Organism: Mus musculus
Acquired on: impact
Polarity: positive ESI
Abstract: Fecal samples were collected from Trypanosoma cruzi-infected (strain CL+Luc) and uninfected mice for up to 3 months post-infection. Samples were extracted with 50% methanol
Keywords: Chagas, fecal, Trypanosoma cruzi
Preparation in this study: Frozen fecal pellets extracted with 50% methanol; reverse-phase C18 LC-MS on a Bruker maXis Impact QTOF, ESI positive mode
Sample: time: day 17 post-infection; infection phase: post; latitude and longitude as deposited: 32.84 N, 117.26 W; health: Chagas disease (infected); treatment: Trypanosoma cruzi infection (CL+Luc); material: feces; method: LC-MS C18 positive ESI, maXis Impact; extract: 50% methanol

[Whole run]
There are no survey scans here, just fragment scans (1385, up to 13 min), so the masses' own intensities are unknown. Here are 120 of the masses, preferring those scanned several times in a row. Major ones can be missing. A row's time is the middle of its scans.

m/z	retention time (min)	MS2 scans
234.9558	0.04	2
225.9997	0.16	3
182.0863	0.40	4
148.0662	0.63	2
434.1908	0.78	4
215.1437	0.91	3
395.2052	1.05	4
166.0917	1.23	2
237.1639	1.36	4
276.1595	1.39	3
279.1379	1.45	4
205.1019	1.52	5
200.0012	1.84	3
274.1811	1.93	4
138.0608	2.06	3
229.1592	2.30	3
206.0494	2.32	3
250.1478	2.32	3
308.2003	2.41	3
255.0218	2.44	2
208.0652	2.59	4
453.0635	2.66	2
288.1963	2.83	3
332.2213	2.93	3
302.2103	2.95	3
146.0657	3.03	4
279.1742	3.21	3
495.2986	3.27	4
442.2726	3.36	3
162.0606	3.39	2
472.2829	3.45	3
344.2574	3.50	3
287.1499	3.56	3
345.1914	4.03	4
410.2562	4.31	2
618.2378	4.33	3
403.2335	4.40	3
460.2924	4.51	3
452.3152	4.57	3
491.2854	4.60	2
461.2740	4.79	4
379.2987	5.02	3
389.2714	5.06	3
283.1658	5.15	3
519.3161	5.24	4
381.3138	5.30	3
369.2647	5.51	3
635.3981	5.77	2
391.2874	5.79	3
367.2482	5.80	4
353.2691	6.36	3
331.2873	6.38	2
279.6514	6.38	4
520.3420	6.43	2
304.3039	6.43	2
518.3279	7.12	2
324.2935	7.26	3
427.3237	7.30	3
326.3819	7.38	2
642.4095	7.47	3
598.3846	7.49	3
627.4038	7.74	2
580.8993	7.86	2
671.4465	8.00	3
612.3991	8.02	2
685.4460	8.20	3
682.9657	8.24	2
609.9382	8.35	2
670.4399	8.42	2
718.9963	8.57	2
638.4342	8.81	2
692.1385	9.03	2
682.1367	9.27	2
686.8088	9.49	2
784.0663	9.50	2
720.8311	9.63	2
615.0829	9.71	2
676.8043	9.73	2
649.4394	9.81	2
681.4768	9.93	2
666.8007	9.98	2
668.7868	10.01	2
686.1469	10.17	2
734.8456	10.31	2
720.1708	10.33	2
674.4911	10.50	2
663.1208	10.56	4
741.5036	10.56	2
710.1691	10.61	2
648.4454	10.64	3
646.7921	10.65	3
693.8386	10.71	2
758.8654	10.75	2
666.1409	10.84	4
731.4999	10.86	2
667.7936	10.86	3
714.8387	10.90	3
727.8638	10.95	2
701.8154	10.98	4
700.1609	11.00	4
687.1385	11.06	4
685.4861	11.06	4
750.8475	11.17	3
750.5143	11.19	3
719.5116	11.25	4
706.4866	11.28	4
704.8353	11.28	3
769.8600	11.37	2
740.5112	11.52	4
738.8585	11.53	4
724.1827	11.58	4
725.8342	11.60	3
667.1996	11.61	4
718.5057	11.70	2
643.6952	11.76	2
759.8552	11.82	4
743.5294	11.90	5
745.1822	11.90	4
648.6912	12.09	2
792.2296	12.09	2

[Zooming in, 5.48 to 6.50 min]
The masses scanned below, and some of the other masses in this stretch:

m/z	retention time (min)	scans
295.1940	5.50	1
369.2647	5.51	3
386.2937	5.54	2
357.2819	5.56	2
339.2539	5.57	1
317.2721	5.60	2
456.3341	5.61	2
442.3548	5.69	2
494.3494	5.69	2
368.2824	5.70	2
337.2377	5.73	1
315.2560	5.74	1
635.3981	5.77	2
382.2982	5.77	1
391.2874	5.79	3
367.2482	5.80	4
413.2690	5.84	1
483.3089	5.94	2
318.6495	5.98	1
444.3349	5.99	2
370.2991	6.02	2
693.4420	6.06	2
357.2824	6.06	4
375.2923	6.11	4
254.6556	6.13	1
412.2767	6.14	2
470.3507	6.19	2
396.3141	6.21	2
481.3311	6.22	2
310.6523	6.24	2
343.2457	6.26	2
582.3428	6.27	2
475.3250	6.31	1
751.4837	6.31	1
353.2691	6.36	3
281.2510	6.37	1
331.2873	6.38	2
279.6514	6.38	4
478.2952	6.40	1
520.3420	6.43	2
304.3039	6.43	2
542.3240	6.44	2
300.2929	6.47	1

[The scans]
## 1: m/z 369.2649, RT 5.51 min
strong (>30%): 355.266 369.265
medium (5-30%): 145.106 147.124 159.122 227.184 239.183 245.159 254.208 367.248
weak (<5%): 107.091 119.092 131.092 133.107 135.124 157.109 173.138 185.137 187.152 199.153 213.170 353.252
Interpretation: Ion formula probably C21H37O5+. This ion alone may not settle the call.

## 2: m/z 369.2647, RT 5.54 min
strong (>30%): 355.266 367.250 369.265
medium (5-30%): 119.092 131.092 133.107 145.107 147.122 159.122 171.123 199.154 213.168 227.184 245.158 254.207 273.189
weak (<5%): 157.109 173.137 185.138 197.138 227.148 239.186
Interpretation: Ion formula C21H37O5+; adduct and structure open. This ion alone may not settle the call.

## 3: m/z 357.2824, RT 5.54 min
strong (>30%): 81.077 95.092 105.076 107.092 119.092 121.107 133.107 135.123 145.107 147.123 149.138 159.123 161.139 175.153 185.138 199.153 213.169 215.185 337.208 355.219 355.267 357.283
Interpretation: Ion formula probably C24H37O2+. Some main peaks are unassigned, so the spectrum may be mixed.

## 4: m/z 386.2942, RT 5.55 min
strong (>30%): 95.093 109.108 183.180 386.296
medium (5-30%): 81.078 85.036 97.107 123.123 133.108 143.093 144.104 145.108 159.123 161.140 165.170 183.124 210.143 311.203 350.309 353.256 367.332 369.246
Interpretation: Ion formula C21H40NO5+; adduct and structure open. A better scan would help confirm this.

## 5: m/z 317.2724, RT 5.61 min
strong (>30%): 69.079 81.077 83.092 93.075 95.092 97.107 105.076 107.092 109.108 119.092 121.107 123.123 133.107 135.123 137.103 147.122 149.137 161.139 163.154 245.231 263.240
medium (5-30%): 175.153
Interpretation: Ion C18H37O4+, likely [M+H]+ of C18H36O4; structure open. Some main peaks are unassigned, so the spectrum may be mixed.

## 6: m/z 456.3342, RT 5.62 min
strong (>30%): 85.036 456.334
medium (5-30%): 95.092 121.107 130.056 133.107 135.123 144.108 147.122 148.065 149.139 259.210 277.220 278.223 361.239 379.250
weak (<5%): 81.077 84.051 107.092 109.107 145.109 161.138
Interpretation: Ion formula probably C25H46NO6+.

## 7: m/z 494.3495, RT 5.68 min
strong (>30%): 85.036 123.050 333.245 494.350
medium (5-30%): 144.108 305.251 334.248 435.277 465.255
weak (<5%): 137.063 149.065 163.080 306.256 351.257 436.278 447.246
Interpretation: Ion formula probably C28H48NO6+. A better scan would help confirm this.

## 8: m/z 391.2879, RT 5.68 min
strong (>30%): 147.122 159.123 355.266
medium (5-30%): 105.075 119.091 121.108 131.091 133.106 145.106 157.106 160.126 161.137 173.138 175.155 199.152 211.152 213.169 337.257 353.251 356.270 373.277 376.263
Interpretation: Ion C24H39O4+, likely [M+H]+ of C24H38O4; structure open. Some main peaks are unassigned, so the spectrum may be mixed.

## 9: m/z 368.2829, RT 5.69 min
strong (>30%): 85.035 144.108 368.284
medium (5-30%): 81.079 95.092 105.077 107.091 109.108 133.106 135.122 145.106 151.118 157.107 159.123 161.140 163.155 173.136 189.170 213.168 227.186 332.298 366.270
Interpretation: Ion formula probably C21H38NO4+. Some main peaks are unassigned, so the spectrum may be mixed.

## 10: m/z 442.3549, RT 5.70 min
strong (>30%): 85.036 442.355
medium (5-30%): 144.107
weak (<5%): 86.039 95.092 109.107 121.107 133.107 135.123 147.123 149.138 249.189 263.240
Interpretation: Ion formula probably C25H48NO5+.

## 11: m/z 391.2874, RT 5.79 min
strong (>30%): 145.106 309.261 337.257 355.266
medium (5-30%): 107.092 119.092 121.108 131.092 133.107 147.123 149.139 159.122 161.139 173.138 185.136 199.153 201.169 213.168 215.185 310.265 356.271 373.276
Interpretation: Ion C24H39O4+, likely [M+H]+ of C24H38O4; structure open. Some main peaks are unassigned, so the spectrum may be mixed.

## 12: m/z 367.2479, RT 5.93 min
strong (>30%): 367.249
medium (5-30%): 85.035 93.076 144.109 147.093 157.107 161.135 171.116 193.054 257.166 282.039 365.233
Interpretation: Ion formula probably C21H35O5+. A better scan would help confirm this.

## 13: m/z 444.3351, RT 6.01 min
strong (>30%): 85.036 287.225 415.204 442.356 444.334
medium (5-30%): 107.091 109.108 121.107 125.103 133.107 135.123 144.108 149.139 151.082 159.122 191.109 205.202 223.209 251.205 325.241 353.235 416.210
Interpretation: Ion formula probably C24H46NO6+.

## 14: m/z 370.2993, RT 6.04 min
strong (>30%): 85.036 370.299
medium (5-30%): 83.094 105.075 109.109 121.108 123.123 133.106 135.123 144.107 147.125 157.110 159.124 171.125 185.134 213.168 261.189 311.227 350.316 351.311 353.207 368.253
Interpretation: Ion formula C21H40NO4+; adduct and structure open. A better scan would help confirm this.

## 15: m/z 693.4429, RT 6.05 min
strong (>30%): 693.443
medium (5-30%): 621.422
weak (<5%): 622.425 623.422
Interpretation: Ion C33H66NaO13+, likely [M+Na]+ of C33H66O13; structure open. This ion alone may not settle the call. Confidence 0.87.

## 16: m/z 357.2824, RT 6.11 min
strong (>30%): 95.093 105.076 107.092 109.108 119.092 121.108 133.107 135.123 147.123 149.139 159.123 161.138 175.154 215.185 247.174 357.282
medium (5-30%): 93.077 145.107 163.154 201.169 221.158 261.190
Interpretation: Ion formula probably C24H37O2+. A better scan would help confirm this. Some main peaks are unassigned, so the spectrum may be mixed.

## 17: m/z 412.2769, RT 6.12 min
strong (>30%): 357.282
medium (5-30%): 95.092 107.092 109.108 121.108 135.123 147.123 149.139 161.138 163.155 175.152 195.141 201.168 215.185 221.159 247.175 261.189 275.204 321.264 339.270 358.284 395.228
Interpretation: By mass alone: 149.139 C5H17N4O+. Formula: undetermined. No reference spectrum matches.

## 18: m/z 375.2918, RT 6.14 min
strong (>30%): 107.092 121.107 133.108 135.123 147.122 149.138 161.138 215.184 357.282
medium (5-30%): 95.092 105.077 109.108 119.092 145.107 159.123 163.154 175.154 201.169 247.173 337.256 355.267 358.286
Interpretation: [M+H-H2O]+ of C24H40O4; a weak lead is Deoxycholic acid, CC(CCC(=O)O)C1CCC2C3CCC4CC(O)CCC4(C)C3CC(O)C12C or something close to it. Some main peaks are unassigned, so the spectrum may be mixed.

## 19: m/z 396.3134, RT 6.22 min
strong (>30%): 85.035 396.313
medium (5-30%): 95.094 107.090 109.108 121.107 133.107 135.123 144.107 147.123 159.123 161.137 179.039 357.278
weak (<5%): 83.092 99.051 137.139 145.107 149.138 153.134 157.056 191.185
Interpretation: Ion formula probably C23H42NO4+. A better scan would help confirm this.

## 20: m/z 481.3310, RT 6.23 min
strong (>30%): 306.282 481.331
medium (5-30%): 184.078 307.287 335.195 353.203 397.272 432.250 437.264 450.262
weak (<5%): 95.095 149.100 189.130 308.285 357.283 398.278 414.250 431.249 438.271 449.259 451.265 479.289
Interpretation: Formula candidates: C26H45N2O6+ 0.34. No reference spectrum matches.

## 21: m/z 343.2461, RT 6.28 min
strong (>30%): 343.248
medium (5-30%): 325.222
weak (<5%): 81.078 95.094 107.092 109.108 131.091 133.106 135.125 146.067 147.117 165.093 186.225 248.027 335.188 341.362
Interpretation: Ion formula probably C19H35O5+. A better scan would help confirm this.

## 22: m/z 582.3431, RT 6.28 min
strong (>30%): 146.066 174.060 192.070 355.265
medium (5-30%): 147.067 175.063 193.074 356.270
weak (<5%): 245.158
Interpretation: Ion formula C34H48NO7+; adduct and structure open. A better scan would help confirm this.

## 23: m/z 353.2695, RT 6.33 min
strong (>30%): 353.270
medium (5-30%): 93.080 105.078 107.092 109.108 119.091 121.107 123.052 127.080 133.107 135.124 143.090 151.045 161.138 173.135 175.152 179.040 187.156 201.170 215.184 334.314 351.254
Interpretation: Ion formula probably C21H37O4+. A better scan would help confirm this.

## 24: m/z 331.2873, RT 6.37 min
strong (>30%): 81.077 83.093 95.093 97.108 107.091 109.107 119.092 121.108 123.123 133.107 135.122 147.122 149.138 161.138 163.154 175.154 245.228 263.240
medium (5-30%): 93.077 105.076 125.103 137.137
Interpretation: Ion formula C19H39O4+; adduct and structure open. A better scan would help confirm this. Some main peaks are unassigned, so the spectrum may be mixed.

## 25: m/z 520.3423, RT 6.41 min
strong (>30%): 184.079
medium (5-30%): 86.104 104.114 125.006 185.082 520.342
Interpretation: Ion C26H51NO7P+, likely [M+H]+ of C26H50NO7P; structure open. Confidence 0.94. Likely class: Glycerophospholipids.
Fragment ions: 184.079: C12H10NO+ | 520.342: C26H51NO7P+ (precursor)

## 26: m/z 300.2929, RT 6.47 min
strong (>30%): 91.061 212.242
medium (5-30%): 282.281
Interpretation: Ion formula probably C18H38NO2+. A better scan would help confirm this. Some main peaks are unassigned, so the spectrum may be mixed.

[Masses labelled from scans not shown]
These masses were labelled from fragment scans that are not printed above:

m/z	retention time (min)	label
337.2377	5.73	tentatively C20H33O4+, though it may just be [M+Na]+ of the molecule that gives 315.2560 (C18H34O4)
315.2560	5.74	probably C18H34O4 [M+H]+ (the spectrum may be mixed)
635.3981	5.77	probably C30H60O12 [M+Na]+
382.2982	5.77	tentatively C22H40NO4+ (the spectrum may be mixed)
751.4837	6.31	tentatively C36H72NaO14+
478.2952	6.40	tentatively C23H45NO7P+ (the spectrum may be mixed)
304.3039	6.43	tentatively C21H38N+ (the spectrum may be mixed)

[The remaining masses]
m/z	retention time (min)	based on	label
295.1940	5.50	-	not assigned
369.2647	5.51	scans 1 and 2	tentatively C21H37O5+
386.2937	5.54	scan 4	probably C21H40NO5+
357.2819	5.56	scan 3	tentatively C24H37O2+ (the spectrum may be mixed)
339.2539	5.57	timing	probably [M+Na]+ of the molecule that gives 317.2721 (C18H36O4)
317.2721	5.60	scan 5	probably C18H36O4 [M+H]+ (the spectrum may be mixed)
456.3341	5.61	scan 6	tentatively C25H46NO6+
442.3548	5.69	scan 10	tentatively C25H48NO5+
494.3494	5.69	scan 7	tentatively C28H48NO6+
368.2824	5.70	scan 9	tentatively C21H38NO4+ (the spectrum may be mixed)
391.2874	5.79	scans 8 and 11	probably C24H38O4 [M+H]+ (the spectrum may be mixed)
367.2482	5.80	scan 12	tentatively C21H35O5+
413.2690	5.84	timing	probably [M+Na]+ of the molecule that gives 391.2874 (C24H38O4)
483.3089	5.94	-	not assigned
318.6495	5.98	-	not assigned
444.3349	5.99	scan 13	tentatively C24H46NO6+
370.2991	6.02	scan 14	probably C21H40NO4+
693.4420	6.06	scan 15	probably C33H66O13 [M+Na]+
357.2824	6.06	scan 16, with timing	probably [M+H-2H2O]+ of the molecule that gives 375.2923 (tentatively Deoxycholic acid or an isomer)
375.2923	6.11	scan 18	tentatively Deoxycholic acid or an isomer, C24H40O4 [M+H-H2O]+ (the spectrum may be mixed)
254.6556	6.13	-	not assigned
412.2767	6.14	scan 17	not assigned
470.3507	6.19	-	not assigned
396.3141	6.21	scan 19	tentatively C23H42NO4+
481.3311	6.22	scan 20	not assigned
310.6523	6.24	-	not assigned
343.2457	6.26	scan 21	tentatively C19H35O5+
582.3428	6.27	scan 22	probably C34H48NO7+
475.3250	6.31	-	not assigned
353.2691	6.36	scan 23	tentatively C21H37O4+
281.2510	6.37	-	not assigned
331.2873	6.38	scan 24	probably C19H39O4+ (the spectrum may be mixed)
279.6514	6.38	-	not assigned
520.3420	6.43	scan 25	probably C26H50NO7P [M+H]+
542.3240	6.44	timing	probably [M+Na]+ of the molecule that gives 520.3420 (C26H50NO7P)
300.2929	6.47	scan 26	tentatively C18H38NO2+ (the spectrum may be mixed)

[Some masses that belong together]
- At 5.60 min, 2 masses probably come from one molecule, C18H36O4: 317.2721 [M+H]+ and 339.2539 [M+Na]+.
- At 5.79 min, 2 masses probably come from one molecule, C24H38O4: 391.2874 [M+H]+ and 413.2690 [M+Na]+.
- At 6.11 min, 2 masses probably come from one molecule, tentatively Deoxycholic acid or an isomer (C24H40O4): 375.2923 [M+H-H2O]+ and 357.2824 [M+H-2H2O]+.
- At 6.43 min, 2 masses probably come from one molecule, C26H50NO7P: 520.3420 [M+H]+ and 542.3240 [M+Na]+.